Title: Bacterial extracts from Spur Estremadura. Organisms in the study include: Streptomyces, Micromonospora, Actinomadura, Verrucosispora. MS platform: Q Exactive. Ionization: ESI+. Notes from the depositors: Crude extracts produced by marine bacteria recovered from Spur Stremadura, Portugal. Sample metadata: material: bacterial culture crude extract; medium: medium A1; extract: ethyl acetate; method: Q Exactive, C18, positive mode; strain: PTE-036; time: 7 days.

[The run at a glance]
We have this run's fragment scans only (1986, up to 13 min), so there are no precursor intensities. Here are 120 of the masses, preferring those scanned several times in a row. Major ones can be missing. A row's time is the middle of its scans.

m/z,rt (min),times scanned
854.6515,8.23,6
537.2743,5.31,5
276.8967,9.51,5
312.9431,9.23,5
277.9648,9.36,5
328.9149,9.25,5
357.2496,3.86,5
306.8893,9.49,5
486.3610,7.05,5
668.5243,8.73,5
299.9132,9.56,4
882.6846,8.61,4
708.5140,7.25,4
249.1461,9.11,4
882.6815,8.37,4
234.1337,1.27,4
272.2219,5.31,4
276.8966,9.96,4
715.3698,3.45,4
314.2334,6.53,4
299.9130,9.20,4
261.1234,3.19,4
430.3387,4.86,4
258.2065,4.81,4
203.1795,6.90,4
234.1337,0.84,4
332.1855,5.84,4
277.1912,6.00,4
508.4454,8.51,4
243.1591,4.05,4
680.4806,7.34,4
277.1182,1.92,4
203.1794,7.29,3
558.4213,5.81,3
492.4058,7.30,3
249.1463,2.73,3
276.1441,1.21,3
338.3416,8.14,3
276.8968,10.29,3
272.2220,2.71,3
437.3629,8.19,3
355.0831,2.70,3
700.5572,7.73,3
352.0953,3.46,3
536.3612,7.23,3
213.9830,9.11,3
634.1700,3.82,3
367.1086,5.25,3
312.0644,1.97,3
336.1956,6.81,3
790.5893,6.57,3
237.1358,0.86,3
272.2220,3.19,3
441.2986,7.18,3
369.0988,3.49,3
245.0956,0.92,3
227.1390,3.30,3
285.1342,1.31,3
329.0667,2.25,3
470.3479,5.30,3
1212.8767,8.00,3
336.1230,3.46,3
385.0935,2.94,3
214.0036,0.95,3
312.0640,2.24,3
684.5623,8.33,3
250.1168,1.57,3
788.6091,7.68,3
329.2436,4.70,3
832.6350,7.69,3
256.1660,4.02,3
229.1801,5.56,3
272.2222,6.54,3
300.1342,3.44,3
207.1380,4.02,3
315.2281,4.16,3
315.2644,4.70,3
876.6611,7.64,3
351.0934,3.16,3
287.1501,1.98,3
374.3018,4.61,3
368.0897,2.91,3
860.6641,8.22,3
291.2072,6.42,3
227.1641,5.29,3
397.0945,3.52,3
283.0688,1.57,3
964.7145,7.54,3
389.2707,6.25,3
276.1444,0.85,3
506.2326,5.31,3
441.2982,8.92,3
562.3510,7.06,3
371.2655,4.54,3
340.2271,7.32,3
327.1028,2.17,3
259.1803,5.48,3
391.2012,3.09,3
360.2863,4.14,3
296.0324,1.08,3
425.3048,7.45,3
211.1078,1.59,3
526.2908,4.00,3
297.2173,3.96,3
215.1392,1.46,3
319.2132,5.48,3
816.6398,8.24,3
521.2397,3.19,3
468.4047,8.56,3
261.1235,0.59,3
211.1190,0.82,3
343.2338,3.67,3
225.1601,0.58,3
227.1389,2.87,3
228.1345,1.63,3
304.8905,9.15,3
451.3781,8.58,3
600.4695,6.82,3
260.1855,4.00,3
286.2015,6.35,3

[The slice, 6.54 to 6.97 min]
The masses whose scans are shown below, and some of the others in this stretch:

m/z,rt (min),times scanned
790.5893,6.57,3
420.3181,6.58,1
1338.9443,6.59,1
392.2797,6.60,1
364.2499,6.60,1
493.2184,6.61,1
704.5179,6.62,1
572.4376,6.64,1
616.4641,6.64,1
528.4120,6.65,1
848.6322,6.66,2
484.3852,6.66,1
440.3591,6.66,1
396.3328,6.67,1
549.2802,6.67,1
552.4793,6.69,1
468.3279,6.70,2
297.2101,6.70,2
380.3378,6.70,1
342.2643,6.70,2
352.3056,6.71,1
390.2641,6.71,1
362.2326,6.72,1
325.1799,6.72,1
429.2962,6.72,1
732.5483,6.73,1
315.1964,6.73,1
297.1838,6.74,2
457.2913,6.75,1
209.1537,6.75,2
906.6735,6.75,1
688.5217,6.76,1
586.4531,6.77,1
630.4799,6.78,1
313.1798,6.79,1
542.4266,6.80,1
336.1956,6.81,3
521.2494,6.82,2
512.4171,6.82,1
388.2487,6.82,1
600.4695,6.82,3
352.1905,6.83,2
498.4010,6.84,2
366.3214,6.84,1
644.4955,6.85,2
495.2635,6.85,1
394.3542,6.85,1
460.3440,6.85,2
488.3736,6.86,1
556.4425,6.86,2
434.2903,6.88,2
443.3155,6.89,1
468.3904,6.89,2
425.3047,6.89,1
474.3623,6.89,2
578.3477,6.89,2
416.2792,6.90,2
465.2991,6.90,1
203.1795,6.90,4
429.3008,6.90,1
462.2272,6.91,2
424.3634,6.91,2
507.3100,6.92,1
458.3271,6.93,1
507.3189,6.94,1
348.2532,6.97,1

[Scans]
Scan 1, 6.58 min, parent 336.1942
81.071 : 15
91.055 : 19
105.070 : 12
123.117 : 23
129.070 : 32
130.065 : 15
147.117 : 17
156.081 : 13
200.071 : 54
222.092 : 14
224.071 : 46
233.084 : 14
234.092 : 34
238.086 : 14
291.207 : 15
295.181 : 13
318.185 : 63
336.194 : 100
Losses from the precursor: H2O to 318.185. Ranked ion formulas (unconfirmed): C14H30N3O4S+, score 0.53. Top candidate: [M+H]+ of C14H29N3O4S. Assuming C14H30N3O4S+: assigned product ions: 318.185 C14H28N3O3S+, 238.086 C7H16N3O4S+, 234.092 C8H16N3O3S+, 233.084 C10H17O4S+, 224.071 C6H14N3O4S+, 200.071 C4H14N3O4S+, 156.081 C11H10N+, 147.117 C11H15+, 130.065 C9H8N+, 129.070 C10H9+, 123.117 C9H15+, 105.070 C8H9+, 91.055 C7H7+, 81.071 C6H9+. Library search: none.

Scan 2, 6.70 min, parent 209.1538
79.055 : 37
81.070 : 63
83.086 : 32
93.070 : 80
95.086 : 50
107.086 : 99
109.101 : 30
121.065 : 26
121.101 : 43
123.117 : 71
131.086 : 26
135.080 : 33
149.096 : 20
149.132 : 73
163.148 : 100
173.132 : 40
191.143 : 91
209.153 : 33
The ion is C13H21O2+. (p = 1.00).
Peak assignments:
79.055 = C6H7+ (C7H14O2 lost)
81.070 = C6H9+ (C7H12O2 lost)
83.086 = C6H11+ (C7H10O2 lost)
93.070 = C7H9+ (C6H12O2 lost)
95.086 = C7H11+ (C6H10O2 lost)
107.086 = C8H11+ (C5H10O2 lost)
109.101 = C8H13+ (C5H8O2 lost)
121.065 = C8H9O+ (C5H12O lost)
121.101 = C9H13+ (C4H8O2 lost)
123.117 = C9H15+ (C4H6O2 lost)
131.086 = C10H11+
135.080 = C9H11O+ (C4H10O lost)
149.096 = C10H13O+ (C3H8O lost)
149.132 = C11H17+ (C2H4O2 lost)
163.148 = C12H19+ (CH2O2 lost)
173.132 = C13H17+ (2 H2O lost)
191.143 = C13H19O+ (H2O lost)
209.153 = C13H21O2+ (precursor)

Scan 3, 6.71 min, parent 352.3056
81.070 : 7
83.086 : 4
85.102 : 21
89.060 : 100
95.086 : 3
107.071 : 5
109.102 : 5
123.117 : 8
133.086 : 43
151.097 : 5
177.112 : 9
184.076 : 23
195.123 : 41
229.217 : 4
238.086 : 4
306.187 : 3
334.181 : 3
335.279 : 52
C18H42NO5+; most likely C18H38O5 as [M+NH4]+. No structure assigned. (p = 0.96). Likely class: Organooxygen compounds.
Peak assignments:
81.070 = C6H9+
83.086 = C6H11+
85.102 = C6H13+
107.071 = C4H11O3+
109.102 = C8H13+
123.117 = C9H15+
151.097 = C6H15O4+
195.123 = C8H19O5+ (C10H23N lost)
335.279 = C18H39O5+ (NH3 lost)
Possible structures for C18H38O5 [M+NH4]+ (probability):
2-[2-[2-(2-decoxyethoxy)ethoxy]ethoxy]ethanol, CCCCCCCCCCOCCOCCOCCOCCO: 37%
2-[2-[2-[2-(8-methylnonoxy)ethoxy]ethoxy]ethoxy]ethanol, CC(C)CCCCCCCOCCOCCOCCOCCO: 5%
other: 58%

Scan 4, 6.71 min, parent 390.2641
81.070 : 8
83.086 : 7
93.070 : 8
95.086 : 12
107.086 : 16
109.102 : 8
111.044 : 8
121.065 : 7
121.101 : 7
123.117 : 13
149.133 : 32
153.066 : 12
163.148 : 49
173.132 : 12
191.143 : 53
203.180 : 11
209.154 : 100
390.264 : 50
The ion is C23H36NO4+. (p = 0.92).
Peak assignments:
81.070 = C6H9+
83.086 = C6H11+
93.070 = C7H9+
95.086 = C7H11+
107.086 = C8H11+
109.102 = C8H13+
111.044 = C6H7O2+
121.065 = C8H9O+
121.101 = C9H13+
123.117 = C9H15+
149.133 = C11H17+
163.148 = C12H19+
173.132 = C13H17+
191.143 = C13H19O+ (C10H17NO3 lost)
203.180 = C15H23+ (C8H13NO4 lost)
209.154 = C13H21O2+ (C10H15NO2 lost)
390.264 = C23H36NO4+ (precursor)

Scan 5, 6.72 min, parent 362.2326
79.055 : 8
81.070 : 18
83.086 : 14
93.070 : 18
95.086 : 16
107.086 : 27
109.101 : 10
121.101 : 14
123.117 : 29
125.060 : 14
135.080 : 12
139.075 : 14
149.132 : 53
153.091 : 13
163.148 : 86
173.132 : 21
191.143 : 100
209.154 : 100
The ion is C21H32NO4+. (p = 0.99).
Peak assignments:
79.055 = C6H7+
81.070 = C6H9+
83.086 = C6H11+
93.070 = C7H9+
95.086 = C7H11+
107.086 = C8H11+
109.101 = C8H13+
121.101 = C9H13+
123.117 = C9H15+
125.060 = C7H9O2+
135.080 = C9H11O+
139.075 = C8H11O2+
149.132 = C11H17+
153.091 = C9H13O2+
163.148 = C12H19+ (C9H13NO4 lost)
173.132 = C13H17+ (C8H15NO4 lost)
191.143 = C13H19O+ (C8H13NO3 lost)
209.154 = C13H21O2+ (C8H11NO2 lost)

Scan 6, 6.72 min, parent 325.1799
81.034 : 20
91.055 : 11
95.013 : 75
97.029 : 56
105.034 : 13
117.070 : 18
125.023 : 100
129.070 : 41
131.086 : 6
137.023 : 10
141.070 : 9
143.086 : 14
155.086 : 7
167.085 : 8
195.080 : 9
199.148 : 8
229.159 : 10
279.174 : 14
The ion is C21H25O3+. (p = 0.99).
Peak assignments:
81.034 = C5H5O+
91.055 = C7H7+
95.013 = C5H3O2+
97.029 = C5H5O2+
105.034 = C7H5O+
117.070 = C9H9+
125.023 = C6H5O3+
129.070 = C10H9+ (C11H16O3 lost)
131.086 = C10H11+ (C11H14O3 lost)
137.023 = C7H5O3+ (C14H20 lost)
141.070 = C11H9+ (C10H16O3 lost)
143.086 = C11H11+ (C10H14O3 lost)
155.086 = C12H11+ (C9H14O3 lost)
167.085 = C13H11+ (C8H14O3 lost)
195.080 = C14H11O+ (C7H14O2 lost)
199.148 = C15H19+ (C6H6O3 lost)
229.159 = C16H21O+ (C5H4O2 lost)
279.174 = C20H23O+ (CH2O2 lost)

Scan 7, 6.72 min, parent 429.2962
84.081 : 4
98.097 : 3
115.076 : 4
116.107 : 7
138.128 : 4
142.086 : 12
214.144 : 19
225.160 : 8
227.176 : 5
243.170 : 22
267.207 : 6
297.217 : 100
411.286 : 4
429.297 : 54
C22H41N2O6+; most likely C22H40N2O6 as [M+H]+. No structure assigned. (p = 0.76).
Peak assignments:
116.107 = C6H14NO+
138.128 = C9H16N+
142.086 = C7H12NO2+
214.144 = C11H20NO3+
225.160 = C12H21N2O2+
227.176 = C12H23N2O2+
243.170 = C12H23N2O3+ (C10H18O3 lost)
267.207 = C15H27N2O2+ (C7H14O4 lost)
297.217 = C16H29N2O3+ (C6H12O3 lost)
411.286 = C22H39N2O5+ (H2O lost)
429.297 = C22H41N2O6+ (precursor)

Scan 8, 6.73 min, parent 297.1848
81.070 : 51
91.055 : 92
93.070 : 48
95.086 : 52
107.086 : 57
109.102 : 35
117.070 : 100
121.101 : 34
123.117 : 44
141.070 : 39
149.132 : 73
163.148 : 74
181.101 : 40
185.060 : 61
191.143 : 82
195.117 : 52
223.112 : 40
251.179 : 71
The ion is C20H25O2+. (p = 1.00).
Peak assignments:
81.070 = C6H9+
91.055 = C7H7+
93.070 = C7H9+
95.086 = C7H11+
107.086 = C8H11+ (C12H14O2 lost)
109.102 = C8H13+ (C12H12O2 lost)
117.070 = C9H9+ (C11H16O2 lost)
121.101 = C9H13+ (C11H12O2 lost)
123.117 = C9H15+ (C11H10O2 lost)
141.070 = C11H9+ (C9H16O2 lost)
149.132 = C11H17+ (C9H8O2 lost)
163.148 = C12H19+ (C8H6O2 lost)
181.101 = C14H13+ (C6H12O2 lost)
185.060 = C12H9O2+ (C8H16 lost)
191.143 = C13H19O+ (C7H6O lost)
195.117 = C15H15+ (C5H10O2 lost)
223.112 = C16H15O+ (C4H10O lost)
251.179 = C19H23+ (CH2O2 lost)

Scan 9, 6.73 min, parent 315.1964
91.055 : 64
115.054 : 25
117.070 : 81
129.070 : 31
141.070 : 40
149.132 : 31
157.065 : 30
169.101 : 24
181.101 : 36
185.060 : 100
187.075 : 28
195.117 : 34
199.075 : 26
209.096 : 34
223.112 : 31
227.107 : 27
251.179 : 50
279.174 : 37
Ion formula probably C20H27O3+. (p = 0.79).
Peak assignments:
91.055 = C7H7+
115.054 = C9H7+
117.070 = C9H9+ (C11H18O3 lost)
129.070 = C10H9+ (C10H18O3 lost)
141.070 = C11H9+ (C9H18O3 lost)
149.132 = C11H17+ (C9H10O3 lost)
157.065 = C11H9O+ (C9H18O2 lost)
169.101 = C13H13+ (C7H14O3 lost)
181.101 = C14H13+ (C6H14O3 lost)
185.060 = C12H9O2+ (C8H18O lost)
187.075 = C12H11O2+ (C8H16O lost)
195.117 = C15H15+ (C5H12O3 lost)
199.075 = C13H11O2+ (C7H16O lost)
227.107 = C15H15O2+ (C5H12O lost)
251.179 = C19H23+ (CH2O2 + H2O lost)
279.174 = C20H23O+ (2 H2O lost)

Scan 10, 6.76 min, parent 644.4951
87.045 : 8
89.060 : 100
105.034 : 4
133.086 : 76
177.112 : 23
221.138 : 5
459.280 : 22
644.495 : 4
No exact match. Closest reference: Polidocanol, CCCCCCCCCCCCOCCOCCOCCOCCOCCOCCOCCOCCOCCO ([M+NH4]+ 600.4681), shifted by +44.0262 (+C2H4O). Formula C32H66O11, [M+NH4]+. The link is tentative.
Peak assignments:
87.045 = C4H7O2+
89.060 = C4H9O2+
133.086 = C6H13O3+
177.112 = C8H17O4+
221.138 = C10H21O5+
459.280 = C20H43O11+ (C12H27N lost)
644.495 = C32H70NO11+ (precursor)

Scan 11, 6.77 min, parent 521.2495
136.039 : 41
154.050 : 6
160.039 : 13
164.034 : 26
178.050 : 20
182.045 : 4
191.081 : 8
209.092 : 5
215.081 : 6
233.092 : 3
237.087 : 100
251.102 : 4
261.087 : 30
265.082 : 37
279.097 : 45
The ion is C26H37N2O9+. (p = 1.00).
Peak assignments:
136.039 = C7H6NO2+
154.050 = C7H8NO3+
160.039 = C9H6NO2+
164.034 = C8H6NO3+
178.050 = C9H8NO3+
182.045 = C8H8NO4+
191.081 = C10H11N2O2+
209.092 = C10H13N2O3+
215.081 = C12H11N2O2+
237.087 = C11H13N2O4+
261.087 = C13H13N2O4+
265.082 = C12H13N2O5+
279.097 = C13H15N2O5+

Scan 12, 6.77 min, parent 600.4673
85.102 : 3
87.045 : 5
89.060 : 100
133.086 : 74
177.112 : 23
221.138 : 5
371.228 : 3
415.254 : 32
Likely Polidocanol, CCCCCCCCCCCCOCCOCCOCCOCCOCCOCCOCCOCCOCCO or a close isomer (C30H62O10, [M+NH4]+). (p = 0.86). Likely class: Organooxygen compounds.
Peak assignments:
87.045 = C4H7O2+
89.060 = C4H9O2+
133.086 = C6H13O3+
177.112 = C8H17O4+
221.138 = C10H21O5+
415.254 = C18H39O10+ (C12H27N lost)

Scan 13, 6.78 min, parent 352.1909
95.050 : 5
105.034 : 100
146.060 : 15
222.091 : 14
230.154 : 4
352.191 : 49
The ion is C22H26NO3+. (p = 1.00).
Peak assignments:
95.050 = C6H7O+
105.034 = C7H5O+
146.060 = C9H8NO+
222.091 = C15H12NO+ (C7H14O2 lost)
352.191 = C22H26NO3+ (precursor)

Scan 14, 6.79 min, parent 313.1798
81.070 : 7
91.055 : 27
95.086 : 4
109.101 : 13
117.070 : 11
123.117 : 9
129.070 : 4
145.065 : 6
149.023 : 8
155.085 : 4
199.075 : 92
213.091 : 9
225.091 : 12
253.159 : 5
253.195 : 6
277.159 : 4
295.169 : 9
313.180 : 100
The ion is C20H25O3+. (p = 1.00).
Peak assignments:
81.070 = C6H9+
91.055 = C7H7+
95.086 = C7H11+
109.101 = C8H13+
117.070 = C9H9+ (C11H16O3 lost)
123.117 = C9H15+ (C11H10O3 lost)
129.070 = C10H9+ (C10H16O3 lost)
145.065 = C10H9O+ (C10H16O2 lost)
149.023 = C8H5O3+ (C12H20 lost)
155.085 = C12H11+ (C8H14O3 lost)
199.075 = C13H11O2+ (C7H14O lost)
213.091 = C14H13O2+ (C6H12O lost)
225.091 = C15H13O2+ (C5H12O lost)
253.159 = C18H21O+ (C2H4O2 lost)
277.159 = C20H21O+ (2 H2O lost)
295.169 = C20H23O2+ (H2O lost)
313.180 = C20H25O3+ (precursor)

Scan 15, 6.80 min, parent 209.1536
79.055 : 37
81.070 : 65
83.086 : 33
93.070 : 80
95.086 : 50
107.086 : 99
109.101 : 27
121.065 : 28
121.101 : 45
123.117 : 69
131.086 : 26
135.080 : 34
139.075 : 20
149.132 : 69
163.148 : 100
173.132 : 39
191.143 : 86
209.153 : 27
The ion is C13H21O2+. (p = 1.00).
Peak assignments:
79.055 = C6H7+ (C7H14O2 lost)
81.070 = C6H9+ (C7H12O2 lost)
83.086 = C6H11+ (C7H10O2 lost)
93.070 = C7H9+ (C6H12O2 lost)
95.086 = C7H11+ (C6H10O2 lost)
107.086 = C8H11+ (C5H10O2 lost)
109.101 = C8H13+ (C5H8O2 lost)
121.065 = C8H9O+ (C5H12O lost)
121.101 = C9H13+ (C4H8O2 lost)
123.117 = C9H15+ (C4H6O2 lost)
131.086 = C10H11+
135.080 = C9H11O+ (C4H10O lost)
139.075 = C8H11O2+ (C5H10 lost)
149.132 = C11H17+ (C2H4O2 lost)
163.148 = C12H19+ (CH2O2 lost)
173.132 = C13H17+ (2 H2O lost)
191.143 = C13H19O+ (H2O lost)
209.153 = C13H21O2+ (precursor)

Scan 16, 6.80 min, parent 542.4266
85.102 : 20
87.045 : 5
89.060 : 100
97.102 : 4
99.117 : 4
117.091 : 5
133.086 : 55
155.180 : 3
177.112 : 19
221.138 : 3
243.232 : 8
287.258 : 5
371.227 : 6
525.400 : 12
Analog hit: Polidocanol | CCCCCCCCCCCCOCCOCCOCCOCCOCCOCCOCCOCCOCCO | [M+NH4]+ | delta -58.0419 | -C3H6O. That gives C27H56O9 ([M+NH4]+). The link is tentative.
Peak assignments:
85.102 = C6H13+
87.045 = C4H7O2+
89.060 = C4H9O2+
97.102 = C7H13+
99.117 = C7H15+
117.091 = C6H13O2+
133.086 = C6H13O3+
155.180 = C11H23+
177.112 = C8H17O4+
221.138 = C10H21O5+
243.232 = C15H31O2+
371.227 = C16H35O9+ (C11H25N lost)
525.400 = C27H57O9+ (NH3 lost)

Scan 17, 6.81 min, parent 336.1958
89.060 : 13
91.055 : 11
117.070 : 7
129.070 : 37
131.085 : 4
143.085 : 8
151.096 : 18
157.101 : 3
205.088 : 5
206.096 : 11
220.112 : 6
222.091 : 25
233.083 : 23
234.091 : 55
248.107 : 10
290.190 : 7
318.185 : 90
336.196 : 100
The ion is C22H26NO2+. (p = 1.00).
Peak assignments:
91.055 = C7H7+
117.070 = C9H9+
129.070 = C10H9+
143.085 = C11H11+ (C11H15NO2 lost)
206.096 = C15H12N+ (C7H14O2 lost)
220.112 = C16H14N+ (C6H12O2 lost)
222.091 = C15H12NO+ (C7H14O lost)
233.083 = C16H11NO+•
234.091 = C16H12NO+ (C6H14O lost)
248.107 = C17H14NO+ (C5H12O lost)
290.190 = C21H24N+ (CH2O2 lost)
318.185 = C22H24NO+ (H2O lost)
336.196 = C22H26NO2+ (precursor)

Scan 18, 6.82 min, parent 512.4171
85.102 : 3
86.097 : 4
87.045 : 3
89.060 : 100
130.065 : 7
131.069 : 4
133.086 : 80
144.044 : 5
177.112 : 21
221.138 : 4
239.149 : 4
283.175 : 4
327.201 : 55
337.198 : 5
C26H58NO8+; most likely C26H54O8 as [M+NH4]+. No structure assigned. (p = 0.95). Likely class: Organooxygen compounds.
Peak assignments:
89.060 = C4H9O2+
133.086 = C6H13O3+
177.112 = C8H17O4+
221.138 = C10H21O5+
239.149 = C10H23O6+
283.175 = C12H27O7+
327.201 = C14H31O8+ (C12H27N lost)

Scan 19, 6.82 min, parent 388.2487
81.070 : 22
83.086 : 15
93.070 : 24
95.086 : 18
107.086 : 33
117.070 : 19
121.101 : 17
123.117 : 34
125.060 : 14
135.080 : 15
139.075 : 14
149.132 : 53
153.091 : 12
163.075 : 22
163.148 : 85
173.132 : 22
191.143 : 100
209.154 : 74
Ion formula probably C23H34NO4+. (p = 0.61).
Peak assignments:
81.070 = C6H9+
83.086 = C6H11+
93.070 = C7H9+
95.086 = C7H11+
107.086 = C8H11+
117.070 = C9H9+
121.101 = C9H13+
123.117 = C9H15+
125.060 = C7H9O2+
135.080 = C9H11O+
139.075 = C8H11O2+
149.132 = C11H17+
153.091 = C9H13O2+
163.075 = C10H11O2+
163.148 = C12H19+
173.132 = C13H17+
191.143 = C13H19O+ (C10H15NO3 lost)
209.154 = C13H21O2+ (C10H13NO2 lost)

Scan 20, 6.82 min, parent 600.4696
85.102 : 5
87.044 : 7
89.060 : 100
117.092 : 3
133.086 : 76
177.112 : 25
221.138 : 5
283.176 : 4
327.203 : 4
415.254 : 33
Likely Polidocanol, CCCCCCCCCCCCOCCOCCOCCOCCOCCOCCOCCOCCOCCO or a close isomer (C30H62O10, [M+NH4]+). (p = 0.86). Likely class: Organooxygen compounds.
Peak assignments:
85.102 = C6H13+
87.044 = C4H7O2+
89.060 = C4H9O2+
133.086 = C6H13O3+
177.112 = C8H17O4+
221.138 = C10H21O5+
415.254 = C18H39O10+ (C12H27N lost)

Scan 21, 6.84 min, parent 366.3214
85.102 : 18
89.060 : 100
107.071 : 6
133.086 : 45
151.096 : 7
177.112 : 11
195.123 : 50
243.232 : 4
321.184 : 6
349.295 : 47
C19H44NO5+; most likely C19H40O5 as [M+NH4]+. No structure assigned. (p = 0.98). Likely class: Organooxygen compounds.
Peak assignments:
85.102 = C6H13+
107.071 = C4H11O3+
151.096 = C6H15O4+
195.123 = C8H19O5+ (C11H25N lost)
349.295 = C19H41O5+ (NH3 lost)
Possible structures for C19H40O5 [M+NH4]+ (probability):
2-[2-[2-(2-undecoxyethoxy)ethoxy]ethoxy]ethanol, CCCCCCCCCCCOCCOCCOCCOCCO: 49%
other: 51%

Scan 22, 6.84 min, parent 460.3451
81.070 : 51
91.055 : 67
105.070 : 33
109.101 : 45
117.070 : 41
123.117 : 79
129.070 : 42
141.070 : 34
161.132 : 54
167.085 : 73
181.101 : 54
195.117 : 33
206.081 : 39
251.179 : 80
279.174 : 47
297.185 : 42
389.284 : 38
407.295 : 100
Low-mass fragments fit 161.132 C12H17+, 141.070 C11H9+, 129.070 C10H9+, 123.117 C9H15+, 117.070 C9H9+, 109.101 C8H13+, 105.070 C8H9+, 91.055 C7H7+, 81.070 C6H9+. No confident formula. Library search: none.

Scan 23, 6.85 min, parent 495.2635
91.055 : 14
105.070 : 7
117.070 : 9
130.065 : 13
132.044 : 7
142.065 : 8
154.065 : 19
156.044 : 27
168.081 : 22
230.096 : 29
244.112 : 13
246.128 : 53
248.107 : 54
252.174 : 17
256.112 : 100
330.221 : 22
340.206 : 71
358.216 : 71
C32H35N2O3+; most likely C32H34N2O3 as [M+H]+. No structure assigned. (p = 0.78).
Peak assignments:
91.055 = C7H7+
105.070 = C8H9+
117.070 = C9H9+
130.065 = C9H8N+
132.044 = C8H6NO+
142.065 = C10H8N+
154.065 = C11H8N+
156.044 = C10H6NO+
168.081 = C12H10N+
230.096 = C17H12N+
244.112 = C18H14N+
246.128 = C18H16N+
248.107 = C17H14NO+
252.174 = C18H22N+
256.112 = C19H14N+
330.221 = C24H28N+ (C8H7NO3 lost)
340.206 = C25H26N+ (C7H9NO3 lost)
358.216 = C25H28NO+ (C7H7NO2 lost)

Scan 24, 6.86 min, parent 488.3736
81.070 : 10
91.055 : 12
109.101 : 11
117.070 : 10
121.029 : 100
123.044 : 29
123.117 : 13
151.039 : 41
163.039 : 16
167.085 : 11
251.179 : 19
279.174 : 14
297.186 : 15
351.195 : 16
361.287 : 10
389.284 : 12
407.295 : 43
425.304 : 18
Ion formula probably C30H50NO4+. (p = 0.87).
Peak assignments:
81.070 = C6H9+
91.055 = C7H7+
109.101 = C8H13+
117.070 = C9H9+
121.029 = C7H5O2+
123.044 = C7H7O2+
123.117 = C9H15+
151.039 = C8H7O3+
163.039 = C9H7O3+
167.085 = C13H11+
251.179 = C19H23+
389.284 = C28H37O+
407.295 = C28H39O2+
425.304 = C28H41O3+

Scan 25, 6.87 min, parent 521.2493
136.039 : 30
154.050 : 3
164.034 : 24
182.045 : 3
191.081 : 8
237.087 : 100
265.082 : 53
Antimycin A3, C26H36N2O9, [M+H]+, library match (level 2). SMILES CCCCC1C(=O)OC(C)C(NC(=O)c2cccc(NC=O)c2O)C(=O)OC(C)C1OC(=O)CC(C)C Isomers are not excluded. (Benzene and substituted derivatives).
Peak assignments:
136.039 = C7H6NO2+ (*c1cccc(NC=O)c1O)
154.050 = C7H8NO3+
164.034 = C8H6NO3+ (*C(=O)c1cccc(NC=O)c1O)
182.045 = C8H8NO4+
191.081 = C10H11N2O2+
237.087 = C11H13N2O4+
265.082 = C12H13N2O5+

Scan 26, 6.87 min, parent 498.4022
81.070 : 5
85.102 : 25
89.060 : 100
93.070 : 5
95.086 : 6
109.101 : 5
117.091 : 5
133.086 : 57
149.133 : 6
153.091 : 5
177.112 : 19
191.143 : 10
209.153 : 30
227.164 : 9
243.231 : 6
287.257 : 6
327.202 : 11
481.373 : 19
C25H56NO8+; most likely C25H52O8 as [M+NH4]+. No structure assigned. (p = 0.94). Likely class: Organooxygen compounds.
Peak assignments:
81.070 = C6H9+
85.102 = C6H13+
89.060 = C4H9O2+
93.070 = C7H9+
95.086 = C7H11+
109.101 = C8H13+
117.091 = C6H13O2+
133.086 = C6H13O3+
149.133 = C11H17+
153.091 = C9H13O2+
177.112 = C8H17O4+
191.143 = C13H19O+
209.153 = C13H21O2+
227.164 = C13H23O3+
327.202 = C14H31O8+ (C11H25N lost)
481.373 = C25H53O8+ (NH3 lost)
Possible structures for C25H52O8 [M+NH4]+ (probability):
CCCCCCCCCCCOCCOCCOCCOCCOCCOCCOCCO: 37%
other: 63%

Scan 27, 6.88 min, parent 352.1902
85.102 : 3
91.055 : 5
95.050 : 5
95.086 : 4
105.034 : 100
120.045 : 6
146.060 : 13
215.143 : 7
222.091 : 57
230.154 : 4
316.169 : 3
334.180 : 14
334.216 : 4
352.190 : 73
The ion is C22H26NO3+. (p = 1.00).
Peak assignments:
91.055 = C7H7+
95.050 = C6H7O+
95.086 = C7H11+
105.034 = C7H5O+
120.045 = C7H6NO+
146.060 = C9H8NO+
215.143 = C15H19O+ (C7H7NO2 lost)
222.091 = C15H12NO+ (C7H14O2 lost)
230.154 = C15H20NO+ (C7H6O2 lost)
334.180 = C22H24NO2+ (H2O lost)
352.190 = C22H26NO3+ (precursor)

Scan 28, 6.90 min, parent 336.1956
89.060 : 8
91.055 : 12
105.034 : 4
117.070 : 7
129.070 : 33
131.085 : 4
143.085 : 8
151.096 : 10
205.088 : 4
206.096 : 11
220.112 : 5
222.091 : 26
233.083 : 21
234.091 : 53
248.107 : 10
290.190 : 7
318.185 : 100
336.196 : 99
The ion is C22H26NO2+. (p = 1.00).
Peak assignments:
91.055 = C7H7+
117.070 = C9H9+
129.070 = C10H9+
143.085 = C11H11+ (C11H15NO2 lost)
206.096 = C15H12N+ (C7H14O2 lost)
220.112 = C16H14N+ (C6H12O2 lost)
222.091 = C15H12NO+ (C7H14O lost)
233.083 = C16H11NO+•
234.091 = C16H12NO+ (C6H14O lost)
248.107 = C17H14NO+ (C5H12O lost)
290.190 = C21H24N+ (CH2O2 lost)
318.185 = C22H24NO+ (H2O lost)
336.196 = C22H26NO2+ (precursor)

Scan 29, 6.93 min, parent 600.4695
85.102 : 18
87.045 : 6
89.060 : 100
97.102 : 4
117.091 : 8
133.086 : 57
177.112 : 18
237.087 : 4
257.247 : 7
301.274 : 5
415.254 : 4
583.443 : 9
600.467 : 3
C30H66NO10+; most likely C30H62O10 as [M+NH4]+. No structure assigned. (p = 0.97). Likely class: Organooxygen compounds.
Peak assignments:
85.102 = C6H13+
87.045 = C4H7O2+
89.060 = C4H9O2+
97.102 = C7H13+
117.091 = C6H13O2+
133.086 = C6H13O3+
177.112 = C8H17O4+
257.247 = C16H33O2+
301.274 = C18H37O3+
583.443 = C30H63O10+ (NH3 lost)
600.467 = C30H66NO10+ (precursor)
Possible structures for C30H62O10 [M+NH4]+ (probability):
CCCCCCCCCCOCC(C)OCC(C)OCCOCCOCCOCCOCCOCCOCCO: 51%
Polidocanol, CCCCCCCCCCCCOCCOCCOCCOCCOCCOCCOCCOCCOCCO: 3%
other: 46%

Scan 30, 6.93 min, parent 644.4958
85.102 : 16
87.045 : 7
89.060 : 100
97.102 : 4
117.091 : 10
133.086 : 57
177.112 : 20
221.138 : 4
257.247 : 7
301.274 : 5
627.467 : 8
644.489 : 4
Level 3: related to the [M+NH4]+ ion of Polidocanol, CCCCCCCCCCCCOCCOCCOCCOCCOCCOCCOCCOCCOCCO, with +C2H4O (+44.0262 Da). So [M+NH4]+ of C32H66O11. The link is tentative.
Peak assignments:
85.102 = C6H13+
87.045 = C4H7O2+
89.060 = C4H9O2+
97.102 = C7H13+
117.091 = C6H13O2+
133.086 = C6H13O3+
177.112 = C8H17O4+
221.138 = C10H21O5+
257.247 = C16H33O2+
301.274 = C18H37O3+
627.467 = C32H67O11+ (NH3 lost)
644.489 = C32H70NO11+ (precursor)

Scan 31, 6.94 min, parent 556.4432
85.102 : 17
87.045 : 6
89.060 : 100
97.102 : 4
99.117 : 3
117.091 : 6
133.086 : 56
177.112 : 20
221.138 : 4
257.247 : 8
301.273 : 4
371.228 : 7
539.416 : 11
Tentatively Octaethylene glycol monododecyl ether, CCCCCCCCCCCCOCCOCCOCCOCCOCCOCCOCCOCCO or a related isomer (C28H58O9, [M+NH4]+). (p = 0.58). Likely class: Organooxygen compounds.
Peak assignments:
85.102 = C6H13+
87.045 = C4H7O2+
89.060 = C4H9O2+
117.091 = C6H13O2+
133.086 = C6H13O3+
177.112 = C8H17O4+
257.247 = C16H33O2+
371.228 = C16H35O9+ (C12H27N lost)
539.416 = C28H59O9+ (NH3 lost)

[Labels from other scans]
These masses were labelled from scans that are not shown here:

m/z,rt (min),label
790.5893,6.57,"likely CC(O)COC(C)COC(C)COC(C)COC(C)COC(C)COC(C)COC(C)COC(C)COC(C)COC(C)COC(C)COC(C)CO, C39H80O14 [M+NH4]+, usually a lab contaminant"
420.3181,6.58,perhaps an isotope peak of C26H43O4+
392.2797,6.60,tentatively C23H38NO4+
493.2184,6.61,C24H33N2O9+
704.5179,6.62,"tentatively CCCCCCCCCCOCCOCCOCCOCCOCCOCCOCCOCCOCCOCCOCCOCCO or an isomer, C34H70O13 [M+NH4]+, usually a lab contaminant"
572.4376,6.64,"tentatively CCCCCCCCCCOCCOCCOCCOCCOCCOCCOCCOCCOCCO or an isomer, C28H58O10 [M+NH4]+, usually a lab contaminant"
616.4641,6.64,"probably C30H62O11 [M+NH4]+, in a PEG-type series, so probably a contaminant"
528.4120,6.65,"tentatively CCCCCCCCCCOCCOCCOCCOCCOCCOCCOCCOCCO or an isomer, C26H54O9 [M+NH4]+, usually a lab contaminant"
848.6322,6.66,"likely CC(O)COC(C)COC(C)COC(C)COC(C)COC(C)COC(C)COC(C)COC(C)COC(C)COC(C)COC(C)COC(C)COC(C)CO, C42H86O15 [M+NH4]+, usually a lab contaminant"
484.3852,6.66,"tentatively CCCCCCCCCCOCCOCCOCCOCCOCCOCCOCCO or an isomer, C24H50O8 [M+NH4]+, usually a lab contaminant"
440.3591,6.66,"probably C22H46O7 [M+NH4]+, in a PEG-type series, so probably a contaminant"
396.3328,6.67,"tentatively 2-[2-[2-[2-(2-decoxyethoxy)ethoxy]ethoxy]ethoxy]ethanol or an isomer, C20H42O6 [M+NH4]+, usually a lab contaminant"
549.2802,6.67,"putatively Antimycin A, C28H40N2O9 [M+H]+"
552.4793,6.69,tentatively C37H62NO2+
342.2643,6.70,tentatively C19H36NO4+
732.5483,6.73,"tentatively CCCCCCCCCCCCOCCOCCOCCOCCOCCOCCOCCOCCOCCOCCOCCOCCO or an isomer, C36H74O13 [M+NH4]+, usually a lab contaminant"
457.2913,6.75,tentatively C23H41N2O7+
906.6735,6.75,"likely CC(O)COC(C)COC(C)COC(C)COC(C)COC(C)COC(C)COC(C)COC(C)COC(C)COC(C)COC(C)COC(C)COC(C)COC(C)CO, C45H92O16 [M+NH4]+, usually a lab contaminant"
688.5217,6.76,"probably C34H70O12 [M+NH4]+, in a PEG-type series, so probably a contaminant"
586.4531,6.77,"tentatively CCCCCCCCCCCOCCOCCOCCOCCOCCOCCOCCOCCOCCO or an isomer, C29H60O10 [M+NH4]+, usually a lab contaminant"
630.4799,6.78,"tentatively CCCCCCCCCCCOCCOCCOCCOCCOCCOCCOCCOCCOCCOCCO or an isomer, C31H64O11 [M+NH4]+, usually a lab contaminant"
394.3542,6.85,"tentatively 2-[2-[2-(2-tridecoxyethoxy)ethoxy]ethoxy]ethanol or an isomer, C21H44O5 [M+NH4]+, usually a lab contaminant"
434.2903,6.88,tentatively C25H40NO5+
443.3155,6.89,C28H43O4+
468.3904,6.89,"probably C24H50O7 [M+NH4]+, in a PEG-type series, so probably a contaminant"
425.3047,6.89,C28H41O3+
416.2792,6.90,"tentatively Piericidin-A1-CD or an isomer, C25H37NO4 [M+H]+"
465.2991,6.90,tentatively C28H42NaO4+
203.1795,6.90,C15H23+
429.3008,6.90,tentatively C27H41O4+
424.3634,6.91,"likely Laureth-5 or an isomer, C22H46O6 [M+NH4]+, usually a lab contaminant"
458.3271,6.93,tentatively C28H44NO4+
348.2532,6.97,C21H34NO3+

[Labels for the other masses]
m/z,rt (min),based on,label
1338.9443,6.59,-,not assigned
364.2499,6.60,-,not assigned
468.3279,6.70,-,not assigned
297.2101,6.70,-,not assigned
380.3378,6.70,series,"probably a PEG-type polymer or detergent, in a series with steps of C2H4O"
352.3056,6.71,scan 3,"probably C18H38O5 [M+NH4]+, in a PEG-type series, so probably a contaminant"
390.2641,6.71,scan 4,C23H36NO4+
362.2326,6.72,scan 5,C21H32NO4+
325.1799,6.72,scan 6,C21H25O3+
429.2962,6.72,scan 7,probably C22H40N2O6 [M+H]+
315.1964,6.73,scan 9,tentatively C20H27O3+
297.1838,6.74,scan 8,C20H25O2+
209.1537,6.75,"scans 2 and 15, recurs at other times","C13H21O2+ (perhaps background, or a peak's tail)"
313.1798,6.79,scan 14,C20H25O3+
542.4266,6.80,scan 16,"probably C27H56O9 [M+NH4]+, in a PEG-type series, so probably a contaminant"
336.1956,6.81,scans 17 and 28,C22H26NO2+
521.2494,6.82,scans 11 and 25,"putatively Antimycin A3, C26H36N2O9 [M+H]+"
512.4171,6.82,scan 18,"probably C26H54O8 [M+NH4]+, in a PEG-type series, so probably a contaminant"
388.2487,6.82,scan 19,tentatively C23H34NO4+
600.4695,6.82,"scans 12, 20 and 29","likely Polidocanol or an isomer, C30H62O10 [M+NH4]+, usually a lab contaminant"
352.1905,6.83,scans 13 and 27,C22H26NO3+
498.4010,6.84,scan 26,"probably C25H52O8 [M+NH4]+, in a PEG-type series, so probably a contaminant"
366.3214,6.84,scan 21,"probably C19H40O5 [M+NH4]+, in a PEG-type series, so probably a contaminant"
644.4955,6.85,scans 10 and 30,"probably C32H66O11 [M+NH4]+, in a PEG-type series, so probably a contaminant"
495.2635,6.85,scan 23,probably C32H34N2O3 [M+H]+
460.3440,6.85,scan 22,not assigned
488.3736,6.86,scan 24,tentatively C30H50NO4+
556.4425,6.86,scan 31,"tentatively Octaethylene glycol monododecyl ether or an isomer, C28H58O9 [M+NH4]+, usually a lab contaminant"
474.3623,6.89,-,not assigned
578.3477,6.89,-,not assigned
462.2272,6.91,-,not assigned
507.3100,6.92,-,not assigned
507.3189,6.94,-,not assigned